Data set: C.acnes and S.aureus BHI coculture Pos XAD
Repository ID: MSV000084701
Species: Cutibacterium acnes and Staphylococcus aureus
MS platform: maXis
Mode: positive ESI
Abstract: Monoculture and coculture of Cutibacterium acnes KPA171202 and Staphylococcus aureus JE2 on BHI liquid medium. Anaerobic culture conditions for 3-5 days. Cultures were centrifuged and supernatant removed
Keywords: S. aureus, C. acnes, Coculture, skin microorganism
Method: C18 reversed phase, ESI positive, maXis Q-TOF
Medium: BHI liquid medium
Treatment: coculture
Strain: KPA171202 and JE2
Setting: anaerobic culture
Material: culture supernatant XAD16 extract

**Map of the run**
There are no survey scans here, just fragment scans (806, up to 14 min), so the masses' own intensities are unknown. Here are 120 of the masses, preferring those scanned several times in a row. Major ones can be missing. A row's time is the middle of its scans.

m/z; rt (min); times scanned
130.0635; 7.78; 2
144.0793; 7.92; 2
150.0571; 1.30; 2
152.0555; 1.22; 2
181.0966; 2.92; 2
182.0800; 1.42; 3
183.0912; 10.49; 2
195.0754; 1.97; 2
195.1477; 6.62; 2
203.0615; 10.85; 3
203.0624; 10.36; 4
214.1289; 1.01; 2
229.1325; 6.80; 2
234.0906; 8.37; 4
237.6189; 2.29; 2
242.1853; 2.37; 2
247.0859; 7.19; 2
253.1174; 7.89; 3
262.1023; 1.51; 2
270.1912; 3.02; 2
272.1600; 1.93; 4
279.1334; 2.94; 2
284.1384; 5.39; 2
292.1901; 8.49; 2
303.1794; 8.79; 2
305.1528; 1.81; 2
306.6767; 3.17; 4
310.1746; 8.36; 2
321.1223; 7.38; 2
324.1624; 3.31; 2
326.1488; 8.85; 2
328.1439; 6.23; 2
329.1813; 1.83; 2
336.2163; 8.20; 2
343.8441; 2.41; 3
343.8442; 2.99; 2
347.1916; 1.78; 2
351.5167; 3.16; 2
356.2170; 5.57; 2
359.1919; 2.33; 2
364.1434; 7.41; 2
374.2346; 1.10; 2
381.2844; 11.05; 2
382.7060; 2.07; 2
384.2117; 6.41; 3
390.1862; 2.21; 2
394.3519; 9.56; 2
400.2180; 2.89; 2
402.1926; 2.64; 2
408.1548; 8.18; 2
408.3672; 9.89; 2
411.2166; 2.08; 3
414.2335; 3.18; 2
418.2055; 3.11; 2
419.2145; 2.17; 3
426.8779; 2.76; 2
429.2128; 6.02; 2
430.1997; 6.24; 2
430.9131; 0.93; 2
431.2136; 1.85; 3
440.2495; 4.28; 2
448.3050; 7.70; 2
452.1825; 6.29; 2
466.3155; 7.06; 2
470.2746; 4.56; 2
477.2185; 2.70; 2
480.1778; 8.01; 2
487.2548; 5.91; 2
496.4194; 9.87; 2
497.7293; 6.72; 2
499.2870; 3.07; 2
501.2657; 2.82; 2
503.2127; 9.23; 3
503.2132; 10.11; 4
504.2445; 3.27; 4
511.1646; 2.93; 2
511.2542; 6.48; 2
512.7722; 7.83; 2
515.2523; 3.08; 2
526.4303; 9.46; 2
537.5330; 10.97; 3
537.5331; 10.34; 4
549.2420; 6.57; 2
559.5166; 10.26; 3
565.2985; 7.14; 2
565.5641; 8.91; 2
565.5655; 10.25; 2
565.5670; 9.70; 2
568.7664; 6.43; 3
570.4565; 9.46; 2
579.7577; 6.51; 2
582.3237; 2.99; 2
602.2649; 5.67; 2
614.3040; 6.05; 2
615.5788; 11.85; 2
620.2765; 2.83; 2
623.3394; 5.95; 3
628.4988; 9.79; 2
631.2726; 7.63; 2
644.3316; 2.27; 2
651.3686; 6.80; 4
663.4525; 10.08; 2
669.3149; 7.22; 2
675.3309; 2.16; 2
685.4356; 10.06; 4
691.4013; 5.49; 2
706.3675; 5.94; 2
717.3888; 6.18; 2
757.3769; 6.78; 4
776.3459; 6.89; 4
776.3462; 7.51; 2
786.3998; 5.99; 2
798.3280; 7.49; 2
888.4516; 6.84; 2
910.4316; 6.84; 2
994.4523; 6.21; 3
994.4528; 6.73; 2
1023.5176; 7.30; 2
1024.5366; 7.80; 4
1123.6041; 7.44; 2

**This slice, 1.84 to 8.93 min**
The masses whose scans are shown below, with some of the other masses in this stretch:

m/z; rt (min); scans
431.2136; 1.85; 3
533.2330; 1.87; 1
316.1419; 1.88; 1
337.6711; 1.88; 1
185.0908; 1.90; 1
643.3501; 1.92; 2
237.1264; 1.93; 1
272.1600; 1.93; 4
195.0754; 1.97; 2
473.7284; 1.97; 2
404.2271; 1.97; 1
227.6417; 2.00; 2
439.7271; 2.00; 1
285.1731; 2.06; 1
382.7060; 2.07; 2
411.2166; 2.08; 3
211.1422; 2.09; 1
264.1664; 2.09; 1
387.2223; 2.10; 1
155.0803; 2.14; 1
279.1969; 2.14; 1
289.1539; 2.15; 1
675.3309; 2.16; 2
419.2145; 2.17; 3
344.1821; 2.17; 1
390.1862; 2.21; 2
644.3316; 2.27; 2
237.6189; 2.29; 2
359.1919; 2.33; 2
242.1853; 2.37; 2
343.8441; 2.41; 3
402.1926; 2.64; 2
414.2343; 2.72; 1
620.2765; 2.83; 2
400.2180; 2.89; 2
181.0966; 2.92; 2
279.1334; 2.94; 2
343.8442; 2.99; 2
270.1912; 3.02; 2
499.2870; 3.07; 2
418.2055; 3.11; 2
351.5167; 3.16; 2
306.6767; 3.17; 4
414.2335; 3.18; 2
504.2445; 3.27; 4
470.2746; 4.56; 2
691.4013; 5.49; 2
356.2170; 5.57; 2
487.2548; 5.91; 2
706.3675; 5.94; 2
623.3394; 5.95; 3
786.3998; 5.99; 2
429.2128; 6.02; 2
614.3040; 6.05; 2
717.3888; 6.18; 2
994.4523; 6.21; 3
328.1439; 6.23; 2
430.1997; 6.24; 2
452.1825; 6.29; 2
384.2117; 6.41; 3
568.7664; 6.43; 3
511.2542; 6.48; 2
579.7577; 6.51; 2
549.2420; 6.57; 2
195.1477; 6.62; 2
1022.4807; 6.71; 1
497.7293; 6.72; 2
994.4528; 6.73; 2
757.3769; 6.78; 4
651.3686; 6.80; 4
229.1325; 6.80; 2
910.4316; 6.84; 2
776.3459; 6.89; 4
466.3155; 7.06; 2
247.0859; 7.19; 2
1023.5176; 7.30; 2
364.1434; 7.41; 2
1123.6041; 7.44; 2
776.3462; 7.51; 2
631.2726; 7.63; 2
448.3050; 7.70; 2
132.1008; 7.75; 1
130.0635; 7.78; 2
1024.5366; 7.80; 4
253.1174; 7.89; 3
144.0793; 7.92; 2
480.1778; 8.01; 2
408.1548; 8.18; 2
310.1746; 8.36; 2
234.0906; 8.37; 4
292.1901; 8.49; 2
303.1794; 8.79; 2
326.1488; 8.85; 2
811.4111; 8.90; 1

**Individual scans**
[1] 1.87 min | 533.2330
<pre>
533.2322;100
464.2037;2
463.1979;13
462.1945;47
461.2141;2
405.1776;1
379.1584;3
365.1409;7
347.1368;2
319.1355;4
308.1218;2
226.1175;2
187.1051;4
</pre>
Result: Likely CC(NC(=O)C1CCCN1C(=O)CNC(=O)C1CC(O)CN1C(=O)C1CCCN1C(=O)CN)C(=O)O or a close isomer (C22H34N6O8, [M+Na]+).

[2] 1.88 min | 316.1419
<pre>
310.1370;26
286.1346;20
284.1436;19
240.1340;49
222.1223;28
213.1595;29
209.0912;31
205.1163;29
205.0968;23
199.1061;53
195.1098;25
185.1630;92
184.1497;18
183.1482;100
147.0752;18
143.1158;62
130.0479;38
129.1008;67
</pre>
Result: Unassigned.

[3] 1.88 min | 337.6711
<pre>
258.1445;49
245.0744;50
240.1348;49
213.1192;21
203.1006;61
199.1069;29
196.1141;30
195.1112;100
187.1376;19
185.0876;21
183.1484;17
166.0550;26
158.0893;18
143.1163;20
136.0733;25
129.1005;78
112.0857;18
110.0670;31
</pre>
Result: Unknown.

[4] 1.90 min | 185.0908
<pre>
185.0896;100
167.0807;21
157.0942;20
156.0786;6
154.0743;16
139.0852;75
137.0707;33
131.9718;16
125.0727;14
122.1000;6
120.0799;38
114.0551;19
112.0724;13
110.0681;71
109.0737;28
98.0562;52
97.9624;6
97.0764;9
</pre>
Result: Composition C8H13N2O3+; not identified further. A better scan would help confirm this.

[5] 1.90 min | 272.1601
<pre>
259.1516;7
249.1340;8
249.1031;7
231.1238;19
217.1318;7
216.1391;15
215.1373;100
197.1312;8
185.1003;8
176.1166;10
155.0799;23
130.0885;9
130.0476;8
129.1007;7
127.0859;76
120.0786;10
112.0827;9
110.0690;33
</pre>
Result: Ion C12H22N3O4+, likely [M+H]+ of C12H21N3O4; structure open.
Peak assignments:
- 127.0859 C6H11N2O+
- 129.1007 C6H13N2O+
- 155.0799 C7H11N2O2+
- 176.1166 C10H14N3+
- 215.1373 C10H19N2O3+ loss of C2H3NO
Chance of each structure for C12H21N3O4 [M+H]+:
- Gly-Pro-Val, CC(C)C(NC(=O)C1CCCN1C(=O)CN)C(=O)O, p=29%
- none of these, p=71%

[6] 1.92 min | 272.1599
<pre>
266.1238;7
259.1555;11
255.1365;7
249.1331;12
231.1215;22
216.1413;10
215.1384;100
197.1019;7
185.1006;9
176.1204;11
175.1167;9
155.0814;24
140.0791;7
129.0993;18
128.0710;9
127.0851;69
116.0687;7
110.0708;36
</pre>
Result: Ion C12H22N3O4+, likely [M+H]+ of C12H21N3O4; structure open.
Peak assignments:
- 110.0708 C5H8N3+
- 116.0687 C5H10NO2+
- 127.0851 C6H11N2O+
- 215.1384 C10H19N2O3+ loss of C2H3NO
Chance of each structure for C12H21N3O4 [M+H]+:
- Gly-Pro-Val, CC(C)C(NC(=O)C1CCCN1C(=O)CN)C(=O)O, p=29%
- none of these, p=71%

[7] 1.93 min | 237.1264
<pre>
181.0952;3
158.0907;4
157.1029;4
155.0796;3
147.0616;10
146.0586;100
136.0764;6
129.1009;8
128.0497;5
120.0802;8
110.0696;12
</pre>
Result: No annotation.

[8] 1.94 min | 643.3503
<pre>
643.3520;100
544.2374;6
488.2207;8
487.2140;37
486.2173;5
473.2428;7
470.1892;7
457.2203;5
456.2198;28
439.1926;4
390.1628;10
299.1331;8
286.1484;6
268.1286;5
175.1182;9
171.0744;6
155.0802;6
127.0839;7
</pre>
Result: Fragments with one fitting formula: 171.0744 C7H11N2O3+.

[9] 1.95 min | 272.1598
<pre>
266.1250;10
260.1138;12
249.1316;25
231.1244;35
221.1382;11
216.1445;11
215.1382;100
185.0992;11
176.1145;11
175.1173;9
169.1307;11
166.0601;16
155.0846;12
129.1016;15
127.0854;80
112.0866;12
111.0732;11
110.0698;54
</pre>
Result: Ion C12H22N3O4+, likely [M+H]+ of C12H21N3O4; structure open.
Peak assignments:
- 110.0698 C5H8N3+
- 112.0866 C5H10N3+
- 127.0854 C6H11N2O+
- 129.1016 C6H13N2O+
- 166.0601 C9H10O3+•
- 215.1382 C10H19N2O3+ loss of C2H3NO
Chance of each structure for C12H21N3O4 [M+H]+:
- Gly-Pro-Val, CC(C)C(NC(=O)C1CCCN1C(=O)CN)C(=O)O, p=29%
- none of these, p=71%

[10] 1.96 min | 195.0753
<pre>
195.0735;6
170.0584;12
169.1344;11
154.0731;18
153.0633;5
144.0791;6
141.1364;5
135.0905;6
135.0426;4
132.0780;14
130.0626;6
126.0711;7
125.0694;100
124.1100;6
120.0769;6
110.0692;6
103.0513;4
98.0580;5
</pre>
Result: Ion C9H11N2O3+, likely [M+H]+ of C9H10N2O3; structure open. A better scan would help confirm this.
Peak assignments:
- 125.0694 C6H9N2O+ loss of C3H2O2
- 135.0426 C8H7O2+ loss of CH4N2O
- 154.0731 C7H10N2O2+•
- 195.0735 precursor

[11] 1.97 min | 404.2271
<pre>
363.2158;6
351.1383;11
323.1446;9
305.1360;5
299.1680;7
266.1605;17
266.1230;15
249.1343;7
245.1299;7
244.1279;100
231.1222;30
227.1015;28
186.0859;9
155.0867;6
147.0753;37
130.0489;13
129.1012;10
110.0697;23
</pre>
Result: Fragments with one fitting formula: 130.0489 C5H8NO3+, 110.0697 C5H8N3+. Possible markers: 110.0697 (histidine immonium).

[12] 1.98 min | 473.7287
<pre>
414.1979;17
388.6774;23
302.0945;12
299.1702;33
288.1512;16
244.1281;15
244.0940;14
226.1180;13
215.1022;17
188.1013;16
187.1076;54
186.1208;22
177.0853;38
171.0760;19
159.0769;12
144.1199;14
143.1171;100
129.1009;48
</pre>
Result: Fragments with one fitting formula: 143.1171 C7H15N2O+.

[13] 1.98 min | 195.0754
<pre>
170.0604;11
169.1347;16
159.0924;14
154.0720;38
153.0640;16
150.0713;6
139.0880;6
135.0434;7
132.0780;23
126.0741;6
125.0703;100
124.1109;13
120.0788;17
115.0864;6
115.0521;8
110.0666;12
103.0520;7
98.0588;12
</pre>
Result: Tentative composition C9H11N2O3+.
Peak assignments:
- 98.0588 C5H8NO+ loss of C4H3NO2
- 120.0788 C8H10N+ loss of CHNO3
- 125.0703 C6H9N2O+ loss of C3H2O2
- 135.0434 C8H7O2+ loss of CH4N2O
- 153.0640 C7H9N2O2+ loss of C2H2O
- 154.0720 C7H10N2O2+•

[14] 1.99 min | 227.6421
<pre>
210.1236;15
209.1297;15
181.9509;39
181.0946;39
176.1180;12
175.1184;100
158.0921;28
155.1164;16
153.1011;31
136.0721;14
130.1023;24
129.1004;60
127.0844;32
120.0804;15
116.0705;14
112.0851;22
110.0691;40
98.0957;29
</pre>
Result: No confident match or formula.

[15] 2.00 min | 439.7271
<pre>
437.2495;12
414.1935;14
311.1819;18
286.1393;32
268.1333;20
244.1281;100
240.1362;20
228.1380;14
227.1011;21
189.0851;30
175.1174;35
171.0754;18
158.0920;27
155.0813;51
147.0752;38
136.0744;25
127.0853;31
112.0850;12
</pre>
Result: Not annotated.

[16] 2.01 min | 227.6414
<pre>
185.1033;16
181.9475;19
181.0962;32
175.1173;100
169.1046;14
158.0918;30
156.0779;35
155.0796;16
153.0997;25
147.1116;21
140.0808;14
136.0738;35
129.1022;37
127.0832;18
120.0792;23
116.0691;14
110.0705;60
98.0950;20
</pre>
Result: No confident match or formula.

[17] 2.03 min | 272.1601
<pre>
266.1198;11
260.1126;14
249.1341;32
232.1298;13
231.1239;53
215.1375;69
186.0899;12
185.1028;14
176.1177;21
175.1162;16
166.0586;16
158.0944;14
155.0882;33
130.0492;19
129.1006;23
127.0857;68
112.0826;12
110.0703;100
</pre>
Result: Ion C12H22N3O4+, likely [M+H]+ of C12H21N3O4; structure open.
Peak assignments:
- 110.0703 C5H8N3+
- 127.0857 C6H11N2O+
- 129.1006 C6H13N2O+
- 130.0492 C5H8NO3+
- 158.0944 C11H12N+
- 176.1177 C10H14N3+
- 215.1375 C10H19N2O3+ loss of C2H3NO
Chance of each structure for C12H21N3O4 [M+H]+:
- Gly-Pro-Val, CC(C)C(NC(=O)C1CCCN1C(=O)CN)C(=O)O, p=29%
- none of these, p=71%

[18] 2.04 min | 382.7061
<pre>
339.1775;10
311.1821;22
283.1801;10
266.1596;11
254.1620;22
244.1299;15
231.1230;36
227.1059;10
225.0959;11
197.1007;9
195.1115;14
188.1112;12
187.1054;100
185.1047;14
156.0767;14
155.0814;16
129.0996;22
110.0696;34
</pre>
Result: Fragments with one fitting formula: 110.0696 C5H8N3+. Possible markers: 110.0696 (histidine immonium).

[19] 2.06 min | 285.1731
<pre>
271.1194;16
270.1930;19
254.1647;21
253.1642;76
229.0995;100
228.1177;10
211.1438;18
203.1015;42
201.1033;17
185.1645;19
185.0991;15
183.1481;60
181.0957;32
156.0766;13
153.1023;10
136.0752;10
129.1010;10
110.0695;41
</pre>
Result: Fragments with one fitting formula: 136.0752 C8H10NO+.

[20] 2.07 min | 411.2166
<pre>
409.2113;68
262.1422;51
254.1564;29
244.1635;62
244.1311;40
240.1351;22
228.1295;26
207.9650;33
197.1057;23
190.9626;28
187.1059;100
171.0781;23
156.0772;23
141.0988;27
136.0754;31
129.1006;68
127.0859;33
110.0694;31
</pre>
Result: Fragments with one fitting formula: 136.0754 C8H10NO+, 127.0859 C6H11N2O+. Possible markers: 136.0754 (tyrosine immonium).

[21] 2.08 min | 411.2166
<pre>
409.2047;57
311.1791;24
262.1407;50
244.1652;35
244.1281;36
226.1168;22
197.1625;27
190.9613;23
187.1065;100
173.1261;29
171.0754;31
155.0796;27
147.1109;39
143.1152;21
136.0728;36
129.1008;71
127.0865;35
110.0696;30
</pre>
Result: Fragments with one fitting formula: 147.1109 C6H15N2O2+, 127.0865 C6H11N2O+, 110.0696 C5H8N3+. Possible markers: 110.0696 (histidine immonium).

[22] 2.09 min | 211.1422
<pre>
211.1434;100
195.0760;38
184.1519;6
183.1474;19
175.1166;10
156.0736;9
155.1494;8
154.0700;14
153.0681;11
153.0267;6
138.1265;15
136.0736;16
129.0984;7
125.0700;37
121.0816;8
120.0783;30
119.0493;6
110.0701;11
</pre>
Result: Composition C11H19N2O2+; not identified further. A better scan would help confirm this.

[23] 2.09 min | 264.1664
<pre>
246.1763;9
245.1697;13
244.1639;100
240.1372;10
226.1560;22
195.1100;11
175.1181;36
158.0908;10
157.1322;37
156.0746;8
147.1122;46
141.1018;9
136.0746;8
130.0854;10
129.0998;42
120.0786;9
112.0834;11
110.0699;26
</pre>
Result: Fragments with one fitting formula: 158.0908 C6H12N3O2+, 156.0746 C6H10N3O2+, 141.1018 C7H13N2O+, 130.0854 C6H12NO2+, 110.0699 C5H8N3+. Possible markers: 110.0699 (histidine immonium).

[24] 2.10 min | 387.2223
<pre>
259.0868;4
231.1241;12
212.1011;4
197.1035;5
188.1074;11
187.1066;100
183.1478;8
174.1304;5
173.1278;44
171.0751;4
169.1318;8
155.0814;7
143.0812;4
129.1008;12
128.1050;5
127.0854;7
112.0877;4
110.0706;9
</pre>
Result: Tentative composition C17H31N4O6+.
Peak assignments:
- 110.0706 C5H8N3+
- 127.0854 C6H11N2O+
- 128.1050 C7H14NO+
- 129.1008 C6H13N2O+
- 143.0812 C6H11N2O2+
- 169.1318 C9H17N2O+
- 171.0751 C7H11N2O3+
- 173.1278 C8H17N2O2+
- 183.1478 C10H19N2O+
- 187.1066 C8H15N2O3+
- 212.1011 C9H14N3O3+
- 231.1241 C14H17NO2+•

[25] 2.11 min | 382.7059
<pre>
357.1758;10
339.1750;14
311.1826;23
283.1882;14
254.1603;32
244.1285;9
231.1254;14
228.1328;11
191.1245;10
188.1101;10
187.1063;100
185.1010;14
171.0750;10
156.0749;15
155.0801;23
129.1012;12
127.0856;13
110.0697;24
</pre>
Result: Fragments with one fitting formula: 156.0749 C6H10N3O2+, 110.0697 C5H8N3+. Possible markers: 110.0697 (histidine immonium).

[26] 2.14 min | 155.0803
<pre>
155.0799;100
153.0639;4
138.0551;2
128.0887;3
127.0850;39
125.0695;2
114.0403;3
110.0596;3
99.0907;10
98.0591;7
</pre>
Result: Likely Cyclo-prolylglycine, O=C1NCC(=O)N2CCCC12 or a close isomer (C7H10N2O2, [M+H]+). Class: Carboxylic acids and derivatives.
Peak assignments:
- 98.0591 C5H8NO+ loss of C2H3NO
- 99.0907 C5H11N2+ loss of C2O2
- 110.0596 C6H8NO+ loss of CH3NO
- 125.0695 C6H9N2O+ loss of CH2O
- 127.0850 C6H11N2O+ loss of CO
- 155.0799 precursor

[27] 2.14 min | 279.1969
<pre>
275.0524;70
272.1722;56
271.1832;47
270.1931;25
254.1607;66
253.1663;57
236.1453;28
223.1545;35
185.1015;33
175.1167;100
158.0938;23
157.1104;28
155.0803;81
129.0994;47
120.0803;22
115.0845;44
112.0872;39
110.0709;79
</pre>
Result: Unassigned.

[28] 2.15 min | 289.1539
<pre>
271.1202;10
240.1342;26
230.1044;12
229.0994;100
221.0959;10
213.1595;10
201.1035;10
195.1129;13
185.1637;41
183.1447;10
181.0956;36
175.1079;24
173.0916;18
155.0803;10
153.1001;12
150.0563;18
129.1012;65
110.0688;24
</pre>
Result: No confident match or formula.

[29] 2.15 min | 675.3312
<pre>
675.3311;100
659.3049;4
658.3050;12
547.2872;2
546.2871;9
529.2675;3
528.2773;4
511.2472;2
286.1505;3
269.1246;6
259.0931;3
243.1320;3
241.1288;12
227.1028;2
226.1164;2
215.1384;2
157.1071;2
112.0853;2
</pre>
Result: Mass differences fit C5H7NO3 to 546.2871, C6H10O4 to 529.2675. Fragments with one fitting formula: 112.0853 C5H10N3+. Tentative formulas, best first: C32H47N6O10+, score 0.22.

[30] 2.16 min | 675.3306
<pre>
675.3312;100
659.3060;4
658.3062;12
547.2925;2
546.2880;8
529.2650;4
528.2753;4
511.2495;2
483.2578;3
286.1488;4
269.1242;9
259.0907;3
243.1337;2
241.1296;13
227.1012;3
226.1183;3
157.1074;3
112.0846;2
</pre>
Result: Mass differences fit C5H7NO3 to 546.2880.

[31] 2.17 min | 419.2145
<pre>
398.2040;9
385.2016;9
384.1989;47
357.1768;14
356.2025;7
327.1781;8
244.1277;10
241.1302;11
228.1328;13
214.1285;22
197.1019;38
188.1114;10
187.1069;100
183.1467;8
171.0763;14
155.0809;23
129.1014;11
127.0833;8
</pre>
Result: Fragments with one fitting formula: 129.1014 C6H13N2O+.

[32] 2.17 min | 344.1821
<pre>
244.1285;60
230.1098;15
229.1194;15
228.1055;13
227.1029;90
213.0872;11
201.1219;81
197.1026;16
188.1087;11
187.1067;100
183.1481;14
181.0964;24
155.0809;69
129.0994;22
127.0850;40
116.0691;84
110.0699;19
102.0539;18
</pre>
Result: Tentative composition C15H26N3O6+.
Peak assignments:
- 102.0539 C4H8NO2+
- 110.0699 C5H8N3+
- 116.0691 C5H10NO2+
- 127.0850 C6H11N2O+
- 155.0809 C7H11N2O2+
- 181.0964 C9H13N2O2+
- 183.1481 C10H19N2O+
- 187.1067 C8H15N2O3+
- 197.1026 C10H15NO3+•
- 201.1219 C9H17N2O3+
- 213.0872 C12H11N3O+•
- 227.1029 C13H13N3O+•
- 229.1194 C13H15N3O+•

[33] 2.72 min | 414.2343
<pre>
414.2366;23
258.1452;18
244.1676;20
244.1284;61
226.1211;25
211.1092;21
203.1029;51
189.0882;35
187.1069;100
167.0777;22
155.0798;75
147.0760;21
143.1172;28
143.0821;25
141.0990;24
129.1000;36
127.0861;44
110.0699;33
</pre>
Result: Fragments with one fitting formula: 143.1172 C7H15N2O+, 127.0861 C6H11N2O+, 110.0699 C5H8N3+. Possible markers: 110.0699 (histidine immonium).

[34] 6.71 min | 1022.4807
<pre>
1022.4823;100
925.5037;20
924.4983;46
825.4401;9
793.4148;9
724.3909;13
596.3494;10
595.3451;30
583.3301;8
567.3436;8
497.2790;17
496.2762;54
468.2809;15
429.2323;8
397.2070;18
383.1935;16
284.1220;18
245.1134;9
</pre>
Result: Mass differences fit H3PO4 to 924.4983.

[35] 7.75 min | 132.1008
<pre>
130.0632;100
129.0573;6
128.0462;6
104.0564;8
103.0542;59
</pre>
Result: No annotation.

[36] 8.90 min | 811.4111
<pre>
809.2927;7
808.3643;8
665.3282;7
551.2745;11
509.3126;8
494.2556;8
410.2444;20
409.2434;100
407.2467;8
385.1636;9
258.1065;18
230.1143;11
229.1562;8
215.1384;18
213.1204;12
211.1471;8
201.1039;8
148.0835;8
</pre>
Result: Unknown.

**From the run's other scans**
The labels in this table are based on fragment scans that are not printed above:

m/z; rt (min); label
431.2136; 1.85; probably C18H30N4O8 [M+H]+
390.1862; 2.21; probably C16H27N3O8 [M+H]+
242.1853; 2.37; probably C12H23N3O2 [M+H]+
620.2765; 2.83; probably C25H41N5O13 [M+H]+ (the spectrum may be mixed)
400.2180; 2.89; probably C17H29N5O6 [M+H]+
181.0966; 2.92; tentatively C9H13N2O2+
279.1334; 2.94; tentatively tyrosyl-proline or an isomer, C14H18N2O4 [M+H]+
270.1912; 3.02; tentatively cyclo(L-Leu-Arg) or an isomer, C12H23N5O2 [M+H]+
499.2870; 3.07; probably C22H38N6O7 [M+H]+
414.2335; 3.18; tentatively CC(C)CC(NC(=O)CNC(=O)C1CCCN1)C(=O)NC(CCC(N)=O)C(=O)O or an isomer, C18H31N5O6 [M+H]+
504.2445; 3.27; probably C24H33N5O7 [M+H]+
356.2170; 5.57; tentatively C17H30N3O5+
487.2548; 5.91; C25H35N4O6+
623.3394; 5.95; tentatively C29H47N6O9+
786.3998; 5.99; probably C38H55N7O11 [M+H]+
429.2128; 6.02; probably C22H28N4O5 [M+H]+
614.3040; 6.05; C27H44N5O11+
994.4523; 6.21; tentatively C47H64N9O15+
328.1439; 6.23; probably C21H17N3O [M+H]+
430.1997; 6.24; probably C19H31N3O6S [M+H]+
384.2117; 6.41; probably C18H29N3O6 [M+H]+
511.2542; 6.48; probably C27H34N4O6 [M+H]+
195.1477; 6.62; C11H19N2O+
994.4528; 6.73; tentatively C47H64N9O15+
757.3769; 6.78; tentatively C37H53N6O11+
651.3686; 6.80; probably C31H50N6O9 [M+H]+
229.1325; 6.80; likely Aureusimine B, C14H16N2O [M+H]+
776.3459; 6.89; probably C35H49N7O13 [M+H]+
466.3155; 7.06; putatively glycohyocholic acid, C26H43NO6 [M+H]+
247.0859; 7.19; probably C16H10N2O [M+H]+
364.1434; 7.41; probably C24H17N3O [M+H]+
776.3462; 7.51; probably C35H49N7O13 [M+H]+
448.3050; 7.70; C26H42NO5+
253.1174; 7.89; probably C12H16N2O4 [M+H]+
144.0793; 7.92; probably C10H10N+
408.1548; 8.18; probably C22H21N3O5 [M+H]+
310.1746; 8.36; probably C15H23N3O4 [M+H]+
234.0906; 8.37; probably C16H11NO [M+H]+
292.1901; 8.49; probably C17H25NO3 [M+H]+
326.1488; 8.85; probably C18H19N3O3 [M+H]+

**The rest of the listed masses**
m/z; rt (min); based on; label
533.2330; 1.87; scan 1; likely CC(NC(=O)C1CCCN1C(=O)CNC(=O)C1CC(O)CN1C(=O)C1CCCN1C(=O)CN)C(=O)O or an isomer, C22H34N6O8 [M+Na]+
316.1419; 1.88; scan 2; no label
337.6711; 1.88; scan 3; no label
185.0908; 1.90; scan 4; probably C8H13N2O3+
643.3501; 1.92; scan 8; no label
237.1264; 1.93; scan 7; no label
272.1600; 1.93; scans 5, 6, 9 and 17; probably C12H21N3O4 [M+H]+
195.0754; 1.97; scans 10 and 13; probably C9H10N2O3 [M+H]+
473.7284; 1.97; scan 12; no label
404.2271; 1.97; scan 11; no label
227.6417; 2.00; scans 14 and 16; no label
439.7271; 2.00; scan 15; no label
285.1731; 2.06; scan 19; no label
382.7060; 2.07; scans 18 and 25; no label
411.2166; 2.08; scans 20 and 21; no label
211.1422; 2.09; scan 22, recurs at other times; probably C11H19N2O2+ (perhaps background, or a peak's tail)
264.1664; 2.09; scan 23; no label
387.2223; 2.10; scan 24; tentatively C17H31N4O6+
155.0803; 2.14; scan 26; likely Cyclo-prolylglycine or an isomer, C7H10N2O2 [M+H]+
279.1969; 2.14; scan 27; no label
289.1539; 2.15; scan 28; no label
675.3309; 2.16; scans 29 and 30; no label
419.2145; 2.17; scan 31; no label
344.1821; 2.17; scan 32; tentatively C15H26N3O6+
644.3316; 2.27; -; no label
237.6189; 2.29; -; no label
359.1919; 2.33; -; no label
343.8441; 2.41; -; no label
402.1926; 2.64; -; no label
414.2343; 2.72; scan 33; no label
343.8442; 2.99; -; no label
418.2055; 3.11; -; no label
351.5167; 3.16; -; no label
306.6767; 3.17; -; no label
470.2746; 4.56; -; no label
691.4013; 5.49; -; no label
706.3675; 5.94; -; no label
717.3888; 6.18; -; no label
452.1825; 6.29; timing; probably [M+Na]+ of the molecule that gives 430.1997 (C19H31N3O6S)
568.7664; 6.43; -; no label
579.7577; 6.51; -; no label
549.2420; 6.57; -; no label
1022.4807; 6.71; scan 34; no label
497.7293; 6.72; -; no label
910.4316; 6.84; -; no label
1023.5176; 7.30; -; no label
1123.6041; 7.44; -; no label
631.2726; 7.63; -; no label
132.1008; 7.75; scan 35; no label
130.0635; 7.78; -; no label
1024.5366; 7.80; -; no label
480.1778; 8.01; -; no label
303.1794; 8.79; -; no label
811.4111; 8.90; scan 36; no label

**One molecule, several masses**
- At 6.24 min, 2 masses probably come from one molecule, C19H31N3O6S: 430.1997 [M+H]+ and 452.1825 [M+Na]+.